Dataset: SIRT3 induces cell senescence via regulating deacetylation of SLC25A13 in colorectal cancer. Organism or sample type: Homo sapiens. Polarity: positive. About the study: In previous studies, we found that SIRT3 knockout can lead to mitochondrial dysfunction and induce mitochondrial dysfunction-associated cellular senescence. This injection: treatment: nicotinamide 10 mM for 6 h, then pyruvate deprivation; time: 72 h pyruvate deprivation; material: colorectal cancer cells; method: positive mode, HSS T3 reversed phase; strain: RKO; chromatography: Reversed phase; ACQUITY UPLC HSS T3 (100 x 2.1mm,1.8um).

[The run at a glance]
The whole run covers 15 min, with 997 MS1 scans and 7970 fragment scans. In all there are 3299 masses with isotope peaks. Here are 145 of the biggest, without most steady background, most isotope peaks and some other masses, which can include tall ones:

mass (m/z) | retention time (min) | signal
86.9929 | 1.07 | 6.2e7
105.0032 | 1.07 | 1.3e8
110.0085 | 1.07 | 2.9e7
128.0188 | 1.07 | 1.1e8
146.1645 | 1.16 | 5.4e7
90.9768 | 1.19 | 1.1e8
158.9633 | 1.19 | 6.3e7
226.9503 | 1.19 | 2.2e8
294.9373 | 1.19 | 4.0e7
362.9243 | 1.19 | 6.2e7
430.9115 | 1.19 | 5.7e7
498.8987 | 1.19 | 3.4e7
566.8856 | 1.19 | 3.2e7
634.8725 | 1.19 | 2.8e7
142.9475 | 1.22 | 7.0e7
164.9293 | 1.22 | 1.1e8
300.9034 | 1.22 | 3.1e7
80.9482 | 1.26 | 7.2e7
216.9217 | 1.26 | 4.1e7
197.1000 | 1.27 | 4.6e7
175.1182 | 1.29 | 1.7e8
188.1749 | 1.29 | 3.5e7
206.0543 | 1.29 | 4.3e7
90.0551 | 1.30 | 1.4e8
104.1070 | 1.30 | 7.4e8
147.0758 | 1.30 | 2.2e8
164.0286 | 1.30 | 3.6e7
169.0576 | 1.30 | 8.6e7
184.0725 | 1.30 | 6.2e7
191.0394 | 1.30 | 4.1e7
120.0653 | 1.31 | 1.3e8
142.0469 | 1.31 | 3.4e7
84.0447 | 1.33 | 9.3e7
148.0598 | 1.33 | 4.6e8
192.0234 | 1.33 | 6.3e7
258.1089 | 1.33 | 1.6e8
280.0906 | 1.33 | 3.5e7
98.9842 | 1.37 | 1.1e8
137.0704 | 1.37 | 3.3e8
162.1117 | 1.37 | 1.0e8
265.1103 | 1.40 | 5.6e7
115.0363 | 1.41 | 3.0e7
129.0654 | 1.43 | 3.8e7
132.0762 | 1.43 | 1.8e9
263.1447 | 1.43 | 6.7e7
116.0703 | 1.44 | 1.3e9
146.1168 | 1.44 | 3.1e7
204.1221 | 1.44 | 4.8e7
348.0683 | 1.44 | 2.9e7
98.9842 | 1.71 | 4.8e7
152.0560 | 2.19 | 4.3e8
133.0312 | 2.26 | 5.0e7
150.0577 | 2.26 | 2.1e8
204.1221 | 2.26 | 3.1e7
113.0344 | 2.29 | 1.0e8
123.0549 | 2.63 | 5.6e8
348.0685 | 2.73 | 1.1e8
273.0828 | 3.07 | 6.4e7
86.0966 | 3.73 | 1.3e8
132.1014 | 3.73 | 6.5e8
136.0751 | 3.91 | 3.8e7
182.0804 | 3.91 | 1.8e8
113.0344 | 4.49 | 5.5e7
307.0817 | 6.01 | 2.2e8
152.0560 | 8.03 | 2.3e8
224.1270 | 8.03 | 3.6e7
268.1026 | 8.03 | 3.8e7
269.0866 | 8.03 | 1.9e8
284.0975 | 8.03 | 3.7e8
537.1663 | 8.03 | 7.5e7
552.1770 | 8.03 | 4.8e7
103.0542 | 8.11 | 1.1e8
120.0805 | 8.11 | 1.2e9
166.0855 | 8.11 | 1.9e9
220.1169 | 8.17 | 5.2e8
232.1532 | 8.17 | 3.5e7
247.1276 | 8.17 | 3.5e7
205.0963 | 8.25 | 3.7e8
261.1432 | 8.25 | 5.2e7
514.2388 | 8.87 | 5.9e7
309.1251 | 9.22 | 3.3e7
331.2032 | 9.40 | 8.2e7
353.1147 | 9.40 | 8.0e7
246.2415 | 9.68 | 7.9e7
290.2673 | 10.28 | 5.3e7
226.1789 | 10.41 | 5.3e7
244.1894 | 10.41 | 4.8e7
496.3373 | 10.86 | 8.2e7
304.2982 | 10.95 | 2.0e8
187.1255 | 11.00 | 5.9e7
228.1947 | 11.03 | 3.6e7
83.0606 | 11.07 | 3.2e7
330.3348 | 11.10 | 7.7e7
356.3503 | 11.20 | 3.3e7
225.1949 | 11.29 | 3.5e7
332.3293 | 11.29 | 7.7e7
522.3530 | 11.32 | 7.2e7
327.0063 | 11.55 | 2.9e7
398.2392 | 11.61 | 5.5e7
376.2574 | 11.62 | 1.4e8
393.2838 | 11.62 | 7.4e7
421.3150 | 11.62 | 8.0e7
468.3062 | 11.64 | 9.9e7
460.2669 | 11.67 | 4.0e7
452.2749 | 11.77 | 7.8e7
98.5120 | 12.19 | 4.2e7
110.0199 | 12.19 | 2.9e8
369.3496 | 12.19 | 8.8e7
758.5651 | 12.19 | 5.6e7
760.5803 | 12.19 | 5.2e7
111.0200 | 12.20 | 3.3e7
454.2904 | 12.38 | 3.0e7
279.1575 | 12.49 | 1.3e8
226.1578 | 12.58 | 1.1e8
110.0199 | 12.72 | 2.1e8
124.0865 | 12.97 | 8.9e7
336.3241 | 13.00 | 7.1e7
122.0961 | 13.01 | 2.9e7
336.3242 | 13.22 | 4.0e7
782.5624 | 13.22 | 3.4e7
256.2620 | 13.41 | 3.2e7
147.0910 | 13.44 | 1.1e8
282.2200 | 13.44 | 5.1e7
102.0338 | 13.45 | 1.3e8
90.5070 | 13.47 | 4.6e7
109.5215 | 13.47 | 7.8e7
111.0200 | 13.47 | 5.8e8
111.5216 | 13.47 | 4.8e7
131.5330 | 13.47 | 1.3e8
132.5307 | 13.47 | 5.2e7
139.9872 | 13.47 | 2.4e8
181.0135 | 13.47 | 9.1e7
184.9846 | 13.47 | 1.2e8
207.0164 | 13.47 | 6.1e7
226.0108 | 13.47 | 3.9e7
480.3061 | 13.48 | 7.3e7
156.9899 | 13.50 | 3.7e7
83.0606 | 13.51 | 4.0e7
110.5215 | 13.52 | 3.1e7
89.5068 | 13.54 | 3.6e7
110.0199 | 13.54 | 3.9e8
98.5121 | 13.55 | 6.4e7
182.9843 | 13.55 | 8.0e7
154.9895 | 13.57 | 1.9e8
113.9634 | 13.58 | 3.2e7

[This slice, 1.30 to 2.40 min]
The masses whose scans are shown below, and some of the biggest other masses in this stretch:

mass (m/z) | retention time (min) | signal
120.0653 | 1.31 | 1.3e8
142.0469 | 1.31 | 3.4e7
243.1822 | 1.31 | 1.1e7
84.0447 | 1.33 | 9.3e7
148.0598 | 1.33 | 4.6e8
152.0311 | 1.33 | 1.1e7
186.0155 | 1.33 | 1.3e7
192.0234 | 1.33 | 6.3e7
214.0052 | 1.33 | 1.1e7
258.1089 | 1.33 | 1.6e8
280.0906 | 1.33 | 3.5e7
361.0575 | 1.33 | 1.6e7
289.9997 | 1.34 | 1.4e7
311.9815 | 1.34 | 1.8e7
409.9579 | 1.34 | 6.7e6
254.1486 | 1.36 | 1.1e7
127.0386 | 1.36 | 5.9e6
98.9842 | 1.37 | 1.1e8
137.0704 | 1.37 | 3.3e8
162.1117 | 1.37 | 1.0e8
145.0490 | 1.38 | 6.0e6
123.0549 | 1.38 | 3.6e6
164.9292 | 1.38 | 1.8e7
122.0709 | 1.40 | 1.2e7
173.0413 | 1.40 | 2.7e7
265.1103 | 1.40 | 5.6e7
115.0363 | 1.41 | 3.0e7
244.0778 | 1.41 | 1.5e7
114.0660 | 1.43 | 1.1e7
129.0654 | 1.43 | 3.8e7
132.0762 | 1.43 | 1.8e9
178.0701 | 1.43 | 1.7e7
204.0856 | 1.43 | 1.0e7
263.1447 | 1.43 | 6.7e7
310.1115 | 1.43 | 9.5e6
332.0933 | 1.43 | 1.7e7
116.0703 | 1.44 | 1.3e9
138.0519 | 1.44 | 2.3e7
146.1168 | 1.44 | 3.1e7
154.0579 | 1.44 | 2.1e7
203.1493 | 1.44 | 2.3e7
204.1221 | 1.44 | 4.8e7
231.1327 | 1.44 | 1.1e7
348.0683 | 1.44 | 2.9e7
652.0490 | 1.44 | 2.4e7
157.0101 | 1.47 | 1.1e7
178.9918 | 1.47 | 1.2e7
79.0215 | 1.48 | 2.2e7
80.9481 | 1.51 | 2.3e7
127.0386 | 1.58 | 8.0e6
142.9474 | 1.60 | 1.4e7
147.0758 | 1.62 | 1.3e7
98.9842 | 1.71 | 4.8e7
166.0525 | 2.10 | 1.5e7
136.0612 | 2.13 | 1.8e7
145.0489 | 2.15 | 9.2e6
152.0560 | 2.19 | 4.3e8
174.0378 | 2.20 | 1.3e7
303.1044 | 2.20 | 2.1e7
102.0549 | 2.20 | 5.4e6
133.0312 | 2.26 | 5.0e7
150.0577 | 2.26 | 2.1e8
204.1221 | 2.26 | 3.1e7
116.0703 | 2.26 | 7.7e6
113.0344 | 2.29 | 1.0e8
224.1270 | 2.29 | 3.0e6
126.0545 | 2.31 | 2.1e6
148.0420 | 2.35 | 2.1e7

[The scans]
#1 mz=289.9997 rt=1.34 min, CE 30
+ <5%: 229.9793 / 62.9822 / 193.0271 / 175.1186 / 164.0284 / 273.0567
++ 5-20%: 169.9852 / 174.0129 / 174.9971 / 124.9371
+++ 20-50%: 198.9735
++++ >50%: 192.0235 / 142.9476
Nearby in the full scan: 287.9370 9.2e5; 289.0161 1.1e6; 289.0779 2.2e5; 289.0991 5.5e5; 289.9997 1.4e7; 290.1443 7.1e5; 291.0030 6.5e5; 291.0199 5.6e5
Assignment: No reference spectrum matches. Candidate ion formulas, none certain: C6H14NO6P2S+, score 0.13. Mass differences fit H3PO4 to 192.0235.

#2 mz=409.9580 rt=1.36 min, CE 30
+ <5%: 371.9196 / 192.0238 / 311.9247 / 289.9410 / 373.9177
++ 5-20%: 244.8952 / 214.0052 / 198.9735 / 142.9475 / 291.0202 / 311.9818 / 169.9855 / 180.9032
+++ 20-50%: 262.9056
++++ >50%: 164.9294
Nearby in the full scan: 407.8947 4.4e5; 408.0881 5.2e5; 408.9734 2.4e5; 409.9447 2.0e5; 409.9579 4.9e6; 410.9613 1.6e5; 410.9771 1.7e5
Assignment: Reads as inorganic or metal-containing ion. Estimated probability 0.80.

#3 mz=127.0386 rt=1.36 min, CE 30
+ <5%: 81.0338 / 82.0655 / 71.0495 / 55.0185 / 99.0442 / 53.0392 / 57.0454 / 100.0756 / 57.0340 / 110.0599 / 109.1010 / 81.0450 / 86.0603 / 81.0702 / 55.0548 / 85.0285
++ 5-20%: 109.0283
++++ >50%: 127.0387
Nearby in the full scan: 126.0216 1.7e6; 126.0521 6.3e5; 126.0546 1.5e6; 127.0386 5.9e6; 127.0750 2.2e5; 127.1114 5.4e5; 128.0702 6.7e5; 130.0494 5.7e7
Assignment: The ion is C6H7O3+. Estimated probability 1.00.
Fragment ions:
53.0392: C4H5+
55.0185: C3H3O+
55.0548: C4H7+
57.0340: C3H5O+
71.0495: C4H7O+
81.0338: C5H5O+
85.0285: C4H5O2+
99.0442: C5H7O2+
109.0283: C6H5O2+
127.0387: C6H7O3+ precursor

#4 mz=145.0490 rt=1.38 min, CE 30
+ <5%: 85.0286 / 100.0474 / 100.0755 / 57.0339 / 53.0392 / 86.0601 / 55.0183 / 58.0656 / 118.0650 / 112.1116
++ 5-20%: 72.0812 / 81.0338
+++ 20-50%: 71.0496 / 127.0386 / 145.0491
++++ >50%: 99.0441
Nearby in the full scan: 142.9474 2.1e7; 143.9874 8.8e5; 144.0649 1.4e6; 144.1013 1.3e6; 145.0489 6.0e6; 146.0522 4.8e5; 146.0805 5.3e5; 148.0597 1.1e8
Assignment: The ion is C6H9O4+. May be an in-source fragment. Estimated probability 1.00.
Fragment ions:
71.0496: C4H7O+
81.0338: C5H5O+
85.0286: C4H5O2+
99.0441: C5H7O2+
127.0386: C6H7O3+
145.0491: C6H9O4+ precursor

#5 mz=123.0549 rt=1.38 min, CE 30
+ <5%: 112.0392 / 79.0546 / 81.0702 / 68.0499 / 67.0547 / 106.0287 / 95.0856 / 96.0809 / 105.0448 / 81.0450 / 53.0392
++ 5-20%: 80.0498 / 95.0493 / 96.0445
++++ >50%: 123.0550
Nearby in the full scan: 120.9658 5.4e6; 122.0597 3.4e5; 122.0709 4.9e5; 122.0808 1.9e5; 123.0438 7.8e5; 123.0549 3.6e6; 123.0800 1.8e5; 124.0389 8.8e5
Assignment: The ion is C6H7N2O+. Estimated probability 1.00. Class: Pyridines and derivatives.
Fragment ions:
53.0392: C4H5+
67.0547: C5H7+
68.0499: C4H6N+
80.0498: C5H6N+
81.0450: C4H5N2+
96.0445: C5H6NO+
105.0448: C6H5N2+
106.0287: C6H4NO+
123.0550: C6H7N2O+ precursor

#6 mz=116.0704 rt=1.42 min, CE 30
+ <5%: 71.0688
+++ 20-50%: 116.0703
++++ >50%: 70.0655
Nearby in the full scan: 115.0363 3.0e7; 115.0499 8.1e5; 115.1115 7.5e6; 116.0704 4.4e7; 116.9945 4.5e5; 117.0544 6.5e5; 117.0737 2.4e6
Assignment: Likely Proline, O=C(O)C1CCCN1 or a close isomer (C5H9NO2, [M+H]+). Estimated probability 0.85.
Fragment ions:
70.0655: C4H8N+
116.0703: C5H10NO2+ precursor
Structure candidates for C5H9NO2 [M+H]+, most likely first:
Proline, O=C(O)C1CCCN1: 46%
none of these: 54%

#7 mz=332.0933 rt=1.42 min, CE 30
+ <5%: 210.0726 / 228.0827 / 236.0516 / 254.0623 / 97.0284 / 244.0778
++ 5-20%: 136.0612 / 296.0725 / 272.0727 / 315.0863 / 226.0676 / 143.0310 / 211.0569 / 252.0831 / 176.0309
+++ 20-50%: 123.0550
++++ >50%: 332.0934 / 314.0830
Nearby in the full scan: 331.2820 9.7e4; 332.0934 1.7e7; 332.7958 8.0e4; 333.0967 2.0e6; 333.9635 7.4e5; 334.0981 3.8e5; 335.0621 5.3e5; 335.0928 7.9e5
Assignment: Tentatively N-acetylneuraminate, CC(=O)NC1C(O)CC(O)(C(=O)O)OC1C(O)C(O)CO (C11H19NO9, [M+Na]+).

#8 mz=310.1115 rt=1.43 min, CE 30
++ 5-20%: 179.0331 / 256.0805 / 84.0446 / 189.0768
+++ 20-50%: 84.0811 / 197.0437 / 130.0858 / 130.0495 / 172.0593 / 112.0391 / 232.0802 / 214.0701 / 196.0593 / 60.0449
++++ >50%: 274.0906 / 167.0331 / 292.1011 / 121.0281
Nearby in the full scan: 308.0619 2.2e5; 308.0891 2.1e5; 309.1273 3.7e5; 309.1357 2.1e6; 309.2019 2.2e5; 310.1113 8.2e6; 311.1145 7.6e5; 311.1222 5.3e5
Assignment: Elutes with scan 7, and together they fit one molecule, C11H19NO9, as [M+Na]+ there and [M+H]+ here. Tentatively N-acetylneuraminate, CC(=O)NC1C(O)CC(O)(C(=O)O)OC1C(O)C(O)CO (C11H19NO9, [M+H]+). Estimated probability 0.61. Class: Organooxygen compounds.
Fragment ions:
60.0449: C2H6NO+
84.0446: C4H6NO+
84.0811: C5H10N+
112.0391: C5H6NO2+
121.0281: C7H5O2+
130.0495: C5H8NO3+
130.0858: C6H12NO2+
167.0331: C8H7O4+
172.0593: C7H10NO4+
179.0331: C9H7O4+
196.0593: C9H10NO4+
197.0437: C9H9O5+
214.0701: C9H12NO5+
256.0805: C11H14NO6+
Structure candidates for C11H19NO9 [M+H]+, most likely first:
N-acetylneuraminate, CC(=O)NC1C(O)CC(O)(C(=O)O)OC1C(O)C(O)CO: 61%
Aceneuramic acid, CC(=O)NC(C(O)CC(=O)C(=O)O)C(O)C(O)C(O)CO: 8%
CC(=O)NC(C(O)C(O)CO)C1OC(O)(C(=O)O)CC1O: 4%
CC(=O)NC1C(O)CC2(OC1C(O)C(O)CO)OC2(O)O: 3%
none of these: 24%

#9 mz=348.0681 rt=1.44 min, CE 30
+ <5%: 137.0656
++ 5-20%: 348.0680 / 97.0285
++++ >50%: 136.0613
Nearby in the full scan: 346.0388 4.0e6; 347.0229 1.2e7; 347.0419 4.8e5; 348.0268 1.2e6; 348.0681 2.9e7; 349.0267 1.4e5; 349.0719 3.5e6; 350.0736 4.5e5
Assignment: Comes out with scan 7, and the two masses fit one molecule, C11H19NO9, as [M+Na]+ there and [M+K]+ here. [M+K]+ of C11H19NO9; a weak lead is N-acetylneuraminate, CC(=O)NC1C(O)CC(O)(C(=O)O)OC1C(O)C(O)CO or something close to it. This ion alone may not settle the call. Estimated probability 0.56.
Fragment ions:
97.0285: C5H5O2+
136.0613: C4H10NO4+
348.0680: C11H19KNO9+ precursor

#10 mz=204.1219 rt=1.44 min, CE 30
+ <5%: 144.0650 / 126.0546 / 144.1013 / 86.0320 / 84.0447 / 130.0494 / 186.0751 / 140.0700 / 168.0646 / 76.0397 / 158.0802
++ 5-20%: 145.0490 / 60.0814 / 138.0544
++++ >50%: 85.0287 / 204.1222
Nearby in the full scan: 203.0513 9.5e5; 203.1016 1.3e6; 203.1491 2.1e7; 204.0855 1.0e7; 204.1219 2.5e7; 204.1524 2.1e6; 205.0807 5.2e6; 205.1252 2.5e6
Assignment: [M]+ of C9H18NO4; a weak lead is Acetylcarnitine, CC(=O)OC(CC(=O)O)C[N+](C)(C)C or something close to it. Estimated probability 0.57.
Fragment ions:
60.0814: C3H10N+
85.0287: C4H5O2+
126.0546: C6H8NO2+
138.0544: C7H8NO2+
144.0650: C6H10NO3+
145.0490: C6H9O4+
204.1222: C9H18NO4+ precursor

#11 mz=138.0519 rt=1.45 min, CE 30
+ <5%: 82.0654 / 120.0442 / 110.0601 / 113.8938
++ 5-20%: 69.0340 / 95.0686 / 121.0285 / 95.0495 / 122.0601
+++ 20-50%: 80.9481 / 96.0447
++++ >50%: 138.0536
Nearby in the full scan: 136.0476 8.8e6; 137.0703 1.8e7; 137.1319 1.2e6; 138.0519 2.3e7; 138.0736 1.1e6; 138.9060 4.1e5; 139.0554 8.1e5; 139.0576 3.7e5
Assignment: Comes out with scan 6, and the two masses fit one molecule, C5H9NO2, as [M+H]+ there and [M+Na]+ here. That would make the ion C5H9NNaO2+.

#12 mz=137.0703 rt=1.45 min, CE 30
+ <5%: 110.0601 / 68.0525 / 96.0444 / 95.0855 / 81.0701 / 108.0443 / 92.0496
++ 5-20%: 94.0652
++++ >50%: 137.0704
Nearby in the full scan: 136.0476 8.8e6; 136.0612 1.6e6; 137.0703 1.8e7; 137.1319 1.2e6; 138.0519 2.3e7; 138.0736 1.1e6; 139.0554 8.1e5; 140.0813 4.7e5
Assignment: Level 2: 1-Methylnicotinamide | C7H9N2O | [M]+ | c1cc[n+](C)cc1C(=N)O. Class: Organoheterocyclic compounds > Pyridines and derivatives.
Fragment ions:
92.0496: C6H6N+
94.0652: C6H8N+
96.0444: C5H6NO+
108.0443: C6H6NO+
110.0601: C6H8NO+
137.0704: C7H9N2O+ precursor

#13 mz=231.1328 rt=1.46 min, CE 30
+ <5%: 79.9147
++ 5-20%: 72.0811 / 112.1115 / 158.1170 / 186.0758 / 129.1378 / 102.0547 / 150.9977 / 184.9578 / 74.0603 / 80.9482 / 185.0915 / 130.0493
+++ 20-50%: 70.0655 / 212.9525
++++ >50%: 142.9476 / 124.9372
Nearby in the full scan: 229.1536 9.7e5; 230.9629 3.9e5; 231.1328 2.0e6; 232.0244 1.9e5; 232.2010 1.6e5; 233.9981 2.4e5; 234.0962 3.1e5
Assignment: Elutes with scan 6, and the two masses fit one molecule, C5H9NO2, as [M+H]+ there and [2M+H]+ here. So this ion is probably C10H19N2O4+.

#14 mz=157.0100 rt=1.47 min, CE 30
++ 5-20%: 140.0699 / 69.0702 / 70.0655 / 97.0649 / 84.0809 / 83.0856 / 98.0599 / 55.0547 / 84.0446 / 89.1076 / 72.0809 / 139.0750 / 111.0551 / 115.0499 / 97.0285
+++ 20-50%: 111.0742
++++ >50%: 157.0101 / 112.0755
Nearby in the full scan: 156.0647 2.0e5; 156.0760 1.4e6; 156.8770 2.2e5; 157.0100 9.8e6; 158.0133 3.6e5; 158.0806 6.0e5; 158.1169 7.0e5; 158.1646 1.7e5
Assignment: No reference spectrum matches. Formula: undetermined.

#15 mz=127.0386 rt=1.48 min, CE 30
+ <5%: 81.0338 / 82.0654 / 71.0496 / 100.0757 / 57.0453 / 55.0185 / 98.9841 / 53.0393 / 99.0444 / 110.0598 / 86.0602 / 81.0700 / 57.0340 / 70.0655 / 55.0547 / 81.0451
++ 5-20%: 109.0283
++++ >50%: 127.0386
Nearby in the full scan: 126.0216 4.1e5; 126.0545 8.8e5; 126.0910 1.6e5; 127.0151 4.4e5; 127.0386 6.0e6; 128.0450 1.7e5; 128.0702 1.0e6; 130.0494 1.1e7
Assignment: The ion is C6H7O3+. Estimated probability 1.00.
Fragment ions:
53.0393: C4H5+
55.0185: C3H3O+
55.0547: C4H7+
57.0340: C3H5O+
71.0496: C4H7O+
81.0338: C5H5O+
99.0444: C5H7O2+
109.0283: C6H5O2+
127.0386: C6H7O3+ precursor

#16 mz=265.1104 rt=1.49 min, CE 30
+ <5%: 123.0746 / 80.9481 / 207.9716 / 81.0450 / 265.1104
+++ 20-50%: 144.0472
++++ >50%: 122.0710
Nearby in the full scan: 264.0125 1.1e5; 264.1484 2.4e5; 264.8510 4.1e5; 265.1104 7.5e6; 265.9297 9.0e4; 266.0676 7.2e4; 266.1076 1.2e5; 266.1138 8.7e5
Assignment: The ion is C12H17N4OS+. Estimated probability 1.00. Class: Diazines.
Fragment ions:
122.0710: C6H8N3+
144.0472: C6H10NOS+
265.1104: C12H17N4OS+ precursor

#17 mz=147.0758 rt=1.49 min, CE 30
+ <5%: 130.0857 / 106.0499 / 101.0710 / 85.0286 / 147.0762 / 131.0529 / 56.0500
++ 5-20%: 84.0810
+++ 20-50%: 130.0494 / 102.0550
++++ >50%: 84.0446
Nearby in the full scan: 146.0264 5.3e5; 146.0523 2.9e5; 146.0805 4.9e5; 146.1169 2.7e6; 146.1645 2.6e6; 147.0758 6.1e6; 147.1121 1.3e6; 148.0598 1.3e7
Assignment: Neutral formula C5H10N2O3 ([M+H]+); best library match Glutamine, SMILES N=C(O)CCC(N)C(=O)O.
Fragment ions:
56.0500: C3H6N+
84.0446: C4H6NO+
85.0286: C4H5O2+
101.0710: C4H9N2O+
102.0550: C4H8NO2+
130.0494: C5H8NO3+
147.0762: C5H11N2O3+ precursor

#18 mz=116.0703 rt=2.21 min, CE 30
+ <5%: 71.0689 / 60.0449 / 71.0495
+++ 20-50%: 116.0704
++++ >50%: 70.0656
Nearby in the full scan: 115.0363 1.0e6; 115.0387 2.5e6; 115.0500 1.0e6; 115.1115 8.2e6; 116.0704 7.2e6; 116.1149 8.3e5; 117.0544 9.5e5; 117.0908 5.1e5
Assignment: The ion is C5H10NO2+. Estimated probability 0.98. Class: Carboxylic acids and derivatives.
Fragment ions:
70.0656: C4H8N+
116.0704: C5H10NO2+ precursor
Structure candidates for C5H9NO2 [M+H]+, most likely first:
Proline, O=C(O)C1CCCN1: 32%
2-amino-3-methylbut-3-enoic acid, C=C(C)C(N)C(=O)O: 4%
none of these: 64%

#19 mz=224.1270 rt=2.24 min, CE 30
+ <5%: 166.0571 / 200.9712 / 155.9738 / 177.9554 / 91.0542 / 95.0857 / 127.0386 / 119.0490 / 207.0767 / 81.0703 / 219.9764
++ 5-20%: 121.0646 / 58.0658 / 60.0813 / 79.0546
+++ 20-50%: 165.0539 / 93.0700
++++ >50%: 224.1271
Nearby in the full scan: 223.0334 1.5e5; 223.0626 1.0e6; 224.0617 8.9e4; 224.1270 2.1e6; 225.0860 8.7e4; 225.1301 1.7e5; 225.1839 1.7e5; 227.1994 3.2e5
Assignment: The ion is C12H18NO3+. Estimated probability 1.00.
Fragment ions:
58.0658: C3H8N+
60.0813: C3H10N+
79.0546: C6H7+
91.0542: C7H7+
93.0700: C7H9+
95.0857: C7H11+
121.0646: C8H9O+
127.0386: C6H7O3+
165.0539: C9H9O3+
224.1271: C12H18NO3+ precursor

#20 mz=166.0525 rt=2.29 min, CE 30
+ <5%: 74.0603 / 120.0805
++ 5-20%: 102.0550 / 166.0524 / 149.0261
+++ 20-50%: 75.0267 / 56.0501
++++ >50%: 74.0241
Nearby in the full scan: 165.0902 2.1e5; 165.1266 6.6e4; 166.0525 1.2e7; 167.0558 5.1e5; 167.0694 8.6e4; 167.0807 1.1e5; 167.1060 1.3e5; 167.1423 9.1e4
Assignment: [M+H]+, C5H11NO3S, CS(=O)CCC(N)C(=O)O, Methionine sulfoxide [level 2]. Belongs to Organic acids and derivatives > Carboxylic acids and derivatives.
Fragment ions:
56.0501: C3H6N+
74.0241: C2H4NO2+
74.0603: C3H8NO+
102.0550: C4H8NO2+ from *CCC(N)C(=O)O
149.0261: C5H9O3S+
166.0524: C5H12NO3S+ precursor

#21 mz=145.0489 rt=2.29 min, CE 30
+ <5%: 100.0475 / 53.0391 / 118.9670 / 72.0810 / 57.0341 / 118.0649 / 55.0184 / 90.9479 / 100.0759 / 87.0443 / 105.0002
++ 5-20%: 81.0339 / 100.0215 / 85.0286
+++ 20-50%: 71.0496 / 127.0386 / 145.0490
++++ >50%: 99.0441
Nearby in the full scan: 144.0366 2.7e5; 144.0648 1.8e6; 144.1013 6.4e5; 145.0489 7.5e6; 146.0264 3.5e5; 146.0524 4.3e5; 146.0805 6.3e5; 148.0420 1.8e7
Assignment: The ion is C6H9O4+. Estimated probability 1.00.
Fragment ions:
53.0391: C4H5+
71.0496: C4H7O+
81.0339: C5H5O+
85.0286: C4H5O2+
99.0441: C5H7O2+
127.0386: C6H7O3+
145.0490: C6H9O4+ precursor

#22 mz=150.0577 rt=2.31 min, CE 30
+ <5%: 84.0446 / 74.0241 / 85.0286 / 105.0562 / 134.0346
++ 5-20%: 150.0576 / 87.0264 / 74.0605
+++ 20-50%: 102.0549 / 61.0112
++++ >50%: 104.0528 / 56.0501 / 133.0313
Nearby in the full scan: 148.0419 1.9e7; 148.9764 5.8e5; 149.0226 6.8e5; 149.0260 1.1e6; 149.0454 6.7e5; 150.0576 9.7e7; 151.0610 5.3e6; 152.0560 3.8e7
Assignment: [M+H]+ of Methionine (C5H11NO2S); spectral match. CSCCC(N)C(=O)O.
Fragment ions:
56.0501: C3H6N+
61.0112: C2H5S+
74.0241: C2H4NO2+
74.0605: C3H8NO+
84.0446: C4H6NO+
85.0286: C4H5O2+
87.0264: C4H7S+
102.0549: C4H8NO2+
104.0528: C4H10NS+
133.0313: C5H9O2S+
150.0576: C5H12NO2S+ precursor

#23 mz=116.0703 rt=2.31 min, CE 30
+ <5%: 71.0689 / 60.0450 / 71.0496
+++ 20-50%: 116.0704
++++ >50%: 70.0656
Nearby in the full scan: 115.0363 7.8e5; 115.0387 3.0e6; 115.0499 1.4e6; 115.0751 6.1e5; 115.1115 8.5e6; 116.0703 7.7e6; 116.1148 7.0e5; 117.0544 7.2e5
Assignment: The ion is C5H10NO2+. Estimated probability 0.99. Class: Carboxylic acids and derivatives.
Fragment ions:
70.0656: C4H8N+
116.0704: C5H10NO2+ precursor
Structure candidates for C5H9NO2 [M+H]+, most likely first:
Proline, O=C(O)C1CCCN1: 32%
2-amino-3-methylbut-3-enoic acid, C=C(C)C(N)C(=O)O: 3%
none of these: 65%

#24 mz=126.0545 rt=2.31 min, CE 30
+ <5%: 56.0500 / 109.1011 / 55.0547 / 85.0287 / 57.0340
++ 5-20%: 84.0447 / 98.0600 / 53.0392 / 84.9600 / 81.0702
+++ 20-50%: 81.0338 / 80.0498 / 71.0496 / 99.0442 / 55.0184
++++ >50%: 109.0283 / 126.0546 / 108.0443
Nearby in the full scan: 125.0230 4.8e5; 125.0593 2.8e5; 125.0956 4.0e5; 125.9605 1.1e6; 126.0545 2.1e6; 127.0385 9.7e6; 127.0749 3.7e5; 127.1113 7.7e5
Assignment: The ion is C6H8NO2+. May be an in-source fragment. Estimated probability 0.99.
Fragment ions:
53.0392: C4H5+
55.0184: C3H3O+
55.0547: C4H7+
56.0500: C3H6N+
57.0340: C3H5O+
71.0496: C4H7O+
80.0498: C5H6N+
81.0338: C5H5O+
84.0447: C4H6NO+
85.0287: C4H5O2+
98.0600: C5H8NO+
99.0442: C5H7O2+
108.0443: C6H6NO+
109.0283: C6H5O2+
126.0546: C6H8NO2+ precursor

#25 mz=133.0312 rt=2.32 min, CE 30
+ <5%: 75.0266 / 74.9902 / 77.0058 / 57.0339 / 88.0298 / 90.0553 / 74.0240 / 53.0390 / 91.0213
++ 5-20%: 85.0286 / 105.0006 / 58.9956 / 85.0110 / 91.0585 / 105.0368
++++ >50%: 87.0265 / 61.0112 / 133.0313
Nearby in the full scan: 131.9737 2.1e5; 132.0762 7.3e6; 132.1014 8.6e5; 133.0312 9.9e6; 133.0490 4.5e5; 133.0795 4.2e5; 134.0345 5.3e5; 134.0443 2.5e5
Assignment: Appears at about the same time as scan 22, and together they fit one molecule, C5H11NO2S, as [M+H]+ there and [M+H-NH3]+ here. So this ion is probably C5H9O2S+.
Fragment ions:
58.9956: C2H3S+
61.0112: C2H5S+
74.9902: C2H3OS+
75.0266: C3H7S+
85.0110: C4H5S+
85.0286: C4H5O2+
87.0265: C4H7S+
105.0006: C3H5O2S+
105.0368: C4H9OS+
133.0313: C5H9O2S+ precursor
Structure candidates for C5H8O2S [M+H]+, most likely first:
3-methylsulfanyloxolan-2-one, CSC1CCOC1=O: 42%
none of these: 58%

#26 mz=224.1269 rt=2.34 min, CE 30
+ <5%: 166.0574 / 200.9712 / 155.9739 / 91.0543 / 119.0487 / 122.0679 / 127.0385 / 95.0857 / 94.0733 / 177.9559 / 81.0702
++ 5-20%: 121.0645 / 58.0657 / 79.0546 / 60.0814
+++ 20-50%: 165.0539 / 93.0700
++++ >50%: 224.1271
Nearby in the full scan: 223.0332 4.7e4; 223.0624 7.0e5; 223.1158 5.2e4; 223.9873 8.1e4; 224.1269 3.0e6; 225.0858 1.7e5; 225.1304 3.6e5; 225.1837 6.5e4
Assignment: The ion is C12H18NO3+. Estimated probability 1.00.
Fragment ions:
58.0657: C3H8N+
60.0814: C3H10N+
79.0546: C6H7+
91.0543: C7H7+
93.0700: C7H9+
121.0645: C8H9O+
165.0539: C9H9O3+
224.1271: C12H18NO3+ precursor

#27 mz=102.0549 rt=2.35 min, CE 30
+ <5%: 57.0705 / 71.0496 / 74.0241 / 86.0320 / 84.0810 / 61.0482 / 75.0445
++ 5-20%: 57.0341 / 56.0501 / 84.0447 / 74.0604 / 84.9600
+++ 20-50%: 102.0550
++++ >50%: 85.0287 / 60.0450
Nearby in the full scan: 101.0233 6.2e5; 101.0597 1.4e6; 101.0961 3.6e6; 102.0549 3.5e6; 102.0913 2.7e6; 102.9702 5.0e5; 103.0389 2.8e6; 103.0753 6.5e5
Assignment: The ion is C4H8NO2+. May be an in-source fragment. Estimated probability 0.99.
Fragment ions:
56.0501: C3H6N+
57.0341: C3H5O+
60.0450: C2H6NO+
74.0604: C3H8NO+
84.0447: C4H6NO+
85.0287: C4H5O2+
102.0550: C4H8NO2+ precursor

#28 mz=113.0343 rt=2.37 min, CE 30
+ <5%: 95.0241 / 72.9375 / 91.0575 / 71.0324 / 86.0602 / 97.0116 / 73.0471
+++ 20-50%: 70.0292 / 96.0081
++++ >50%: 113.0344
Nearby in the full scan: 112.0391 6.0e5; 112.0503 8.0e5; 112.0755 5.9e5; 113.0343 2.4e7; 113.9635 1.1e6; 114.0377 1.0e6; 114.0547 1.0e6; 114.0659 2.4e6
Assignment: Ion C4H5N2O2+, likely [M+H]+ of C4H4N2O2; structure open. Estimated probability 0.99. Class: Diazines.
Fragment ions:
70.0292: C3H4NO+
95.0241: C4H3N2O+
96.0081: C4H2NO2+
113.0344: C4H5N2O2+ precursor
Structure candidates for C4H4N2O2 [M+H]+, most likely first:
Uracil, O=c1cc[nH]c(=O)[nH]1: 39%
none of these: 61%

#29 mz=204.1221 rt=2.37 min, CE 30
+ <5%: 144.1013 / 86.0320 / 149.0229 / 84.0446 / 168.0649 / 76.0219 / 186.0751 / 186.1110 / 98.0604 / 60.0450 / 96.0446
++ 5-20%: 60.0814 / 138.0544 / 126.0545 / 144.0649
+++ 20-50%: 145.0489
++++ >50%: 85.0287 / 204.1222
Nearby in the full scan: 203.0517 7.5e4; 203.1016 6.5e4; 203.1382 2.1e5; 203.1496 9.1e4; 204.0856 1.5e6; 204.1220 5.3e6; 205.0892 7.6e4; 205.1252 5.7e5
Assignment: Acetylcarnitine, C9H18NO4, [M]+, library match (level 2). SMILES C(CC(=O)O)(C[N+](C)(C)C)OC(C)=O Shorthand CAR 2:0.
Fragment ions:
60.0814: C3H10N+ protonated trimethylamine
85.0287: C4H5O2+ acylcarnitine marker
144.1013: C7H14NO2+
145.0489: C6H9O4+ from *CC(CC(=O)O)OC(C)=O
204.1222: C9H18NO4+ precursor

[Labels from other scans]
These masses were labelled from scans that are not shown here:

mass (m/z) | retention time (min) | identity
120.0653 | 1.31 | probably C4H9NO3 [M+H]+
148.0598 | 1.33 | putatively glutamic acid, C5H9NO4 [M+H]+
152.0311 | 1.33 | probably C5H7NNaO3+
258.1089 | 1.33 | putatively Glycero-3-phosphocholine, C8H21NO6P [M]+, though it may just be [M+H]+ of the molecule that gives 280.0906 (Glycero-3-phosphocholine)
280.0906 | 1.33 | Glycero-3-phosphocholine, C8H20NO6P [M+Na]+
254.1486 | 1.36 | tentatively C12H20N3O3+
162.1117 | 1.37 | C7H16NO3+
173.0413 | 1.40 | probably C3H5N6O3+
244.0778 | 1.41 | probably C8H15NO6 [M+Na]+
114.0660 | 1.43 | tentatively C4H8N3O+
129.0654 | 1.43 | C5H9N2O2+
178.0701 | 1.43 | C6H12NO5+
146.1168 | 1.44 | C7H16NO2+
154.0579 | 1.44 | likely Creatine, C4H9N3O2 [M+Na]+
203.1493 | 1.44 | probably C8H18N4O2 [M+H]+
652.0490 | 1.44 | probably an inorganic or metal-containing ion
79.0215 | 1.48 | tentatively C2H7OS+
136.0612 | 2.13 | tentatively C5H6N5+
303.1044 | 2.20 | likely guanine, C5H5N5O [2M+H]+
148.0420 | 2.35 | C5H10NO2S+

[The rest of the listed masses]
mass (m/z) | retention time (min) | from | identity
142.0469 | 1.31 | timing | probably [M+Na]+ of the molecule that gives 120.0653 (C4H9NO3)
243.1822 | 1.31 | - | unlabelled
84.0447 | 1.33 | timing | probably [M+H-2H2O]+ of the molecule that gives 120.0653 (C4H9NO3)
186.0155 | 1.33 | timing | probably [M+K]+ of the molecule that gives 148.0598 (putatively glutamic acid)
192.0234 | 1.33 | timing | probably [M+2Na-H]+ of the molecule that gives 148.0598 (putatively glutamic acid)
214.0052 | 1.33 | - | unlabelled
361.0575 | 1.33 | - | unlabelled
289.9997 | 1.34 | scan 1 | unlabelled
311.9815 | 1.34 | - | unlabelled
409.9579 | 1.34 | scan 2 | probably an inorganic or metal-containing ion
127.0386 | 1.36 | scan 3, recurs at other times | C6H7O3+ (perhaps background, or a peak's tail)
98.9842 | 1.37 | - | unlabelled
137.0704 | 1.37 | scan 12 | putatively 1-Methylnicotinamide, C7H9N2O [M]+
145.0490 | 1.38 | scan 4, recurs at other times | C6H9O4+ (perhaps background, or a peak's tail)
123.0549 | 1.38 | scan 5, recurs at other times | C6H7N2O+ (perhaps background, or a peak's tail)
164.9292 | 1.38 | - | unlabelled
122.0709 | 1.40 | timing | probably an in-source fragment of the molecule that gives 265.1103 (C12H17N4OS+)
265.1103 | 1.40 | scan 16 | C12H17N4OS+
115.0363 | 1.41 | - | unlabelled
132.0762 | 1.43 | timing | probably [M+H]+ of the molecule that gives 154.0579 (likely Creatine)
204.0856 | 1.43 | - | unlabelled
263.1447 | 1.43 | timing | probably [2M+H]+ of the molecule that gives 154.0579 (likely Creatine)
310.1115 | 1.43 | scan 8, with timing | probably [M+H]+ of the molecule that gives 348.0683 (tentatively N-acetylneuraminate or an isomer)
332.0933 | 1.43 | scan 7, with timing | probably [M+Na]+ of the molecule that gives 348.0683 (tentatively N-acetylneuraminate or an isomer)
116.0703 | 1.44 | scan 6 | likely Proline or an isomer, C5H9NO2 [M+H]+
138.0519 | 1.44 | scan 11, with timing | probably [M+Na]+ of the molecule that gives 116.0703 (likely Proline or an isomer)
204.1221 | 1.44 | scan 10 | tentatively Acetylcarnitine or an isomer, C9H18NO4 [M]+
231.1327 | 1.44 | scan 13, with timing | probably [2M+H]+ of the molecule that gives 116.0703 (likely Proline or an isomer)
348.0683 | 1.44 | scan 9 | tentatively N-acetylneuraminate or an isomer, C11H19NO9 [M+K]+
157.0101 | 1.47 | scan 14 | unlabelled
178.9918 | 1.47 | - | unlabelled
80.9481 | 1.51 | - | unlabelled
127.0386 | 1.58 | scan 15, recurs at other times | C6H7O3+ (perhaps background, or a peak's tail)
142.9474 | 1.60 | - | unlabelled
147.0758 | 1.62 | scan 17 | putatively Glutamine, C5H10N2O3 [M+H]+
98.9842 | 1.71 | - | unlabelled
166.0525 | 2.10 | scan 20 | putatively Methionine sulfoxide, C5H11NO3S [M+H]+
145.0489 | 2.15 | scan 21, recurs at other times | C6H9O4+ (perhaps background, or a peak's tail)
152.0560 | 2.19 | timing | probably [M+H]+ of the molecule that gives 303.1044 (likely guanine)
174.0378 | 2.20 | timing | probably [M+Na]+ of the molecule that gives 303.1044 (likely guanine)
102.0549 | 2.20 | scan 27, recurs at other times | C4H8NO2+ (perhaps background, or a peak's tail)
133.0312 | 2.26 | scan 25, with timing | probably [M+H-NH3]+ of the molecule that gives 150.0577 (putatively Methionine)
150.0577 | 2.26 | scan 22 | putatively Methionine, C5H11NO2S [M+H]+
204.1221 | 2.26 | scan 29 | putatively Acetylcarnitine, C9H18NO4 [M]+
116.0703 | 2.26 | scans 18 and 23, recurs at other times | C5H10NO2+ (perhaps background, or a peak's tail)
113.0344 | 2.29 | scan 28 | probably C4H4N2O2 [M+H]+
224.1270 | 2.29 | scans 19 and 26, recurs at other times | C12H18NO3+ (perhaps background, or a peak's tail)
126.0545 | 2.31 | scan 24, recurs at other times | C6H8NO2+ (perhaps background, or a peak's tail)

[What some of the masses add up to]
- At 1.31 min, 3 masses probably come from one molecule, C4H9NO3: 120.0653 [M+H]+, 142.0469 [M+Na]+ and 84.0447 [M+H-2H2O]+.
- At 1.33 min, 3 masses probably come from one molecule, putatively glutamic acid (C5H9NO4): 148.0598 [M+H]+, 186.0155 [M+K]+ and 192.0234 [M+2Na-H]+.
- At 1.44 min, 3 masses probably come from one molecule, likely Proline or an isomer (C5H9NO2): 116.0703 [M+H]+, 138.0519 [M+Na]+ and 231.1327 [2M+H]+.
- At 1.44 min, 3 masses probably come from one molecule, likely Creatine (C4H9N3O2): 154.0579 [M+Na]+, 132.0762 [M+H]+ and 263.1447 [2M+H]+.
- At 1.44 min, 3 masses probably come from one molecule, tentatively N-acetylneuraminate or an isomer (C11H19NO9): 348.0683 [M+K]+, 310.1115 [M+H]+ and 332.0933 [M+Na]+.
- At 2.20 min, 3 masses probably come from one molecule, likely guanine (C5H5N5O): 303.1044 [2M+H]+, 152.0560 [M+H]+ and 174.0378 [M+Na]+.
- At 2.26 min, 2 masses probably come from one molecule, putatively Methionine (C5H11NO2S): 150.0577 [M+H]+ and 133.0312 [M+H-NH3]+.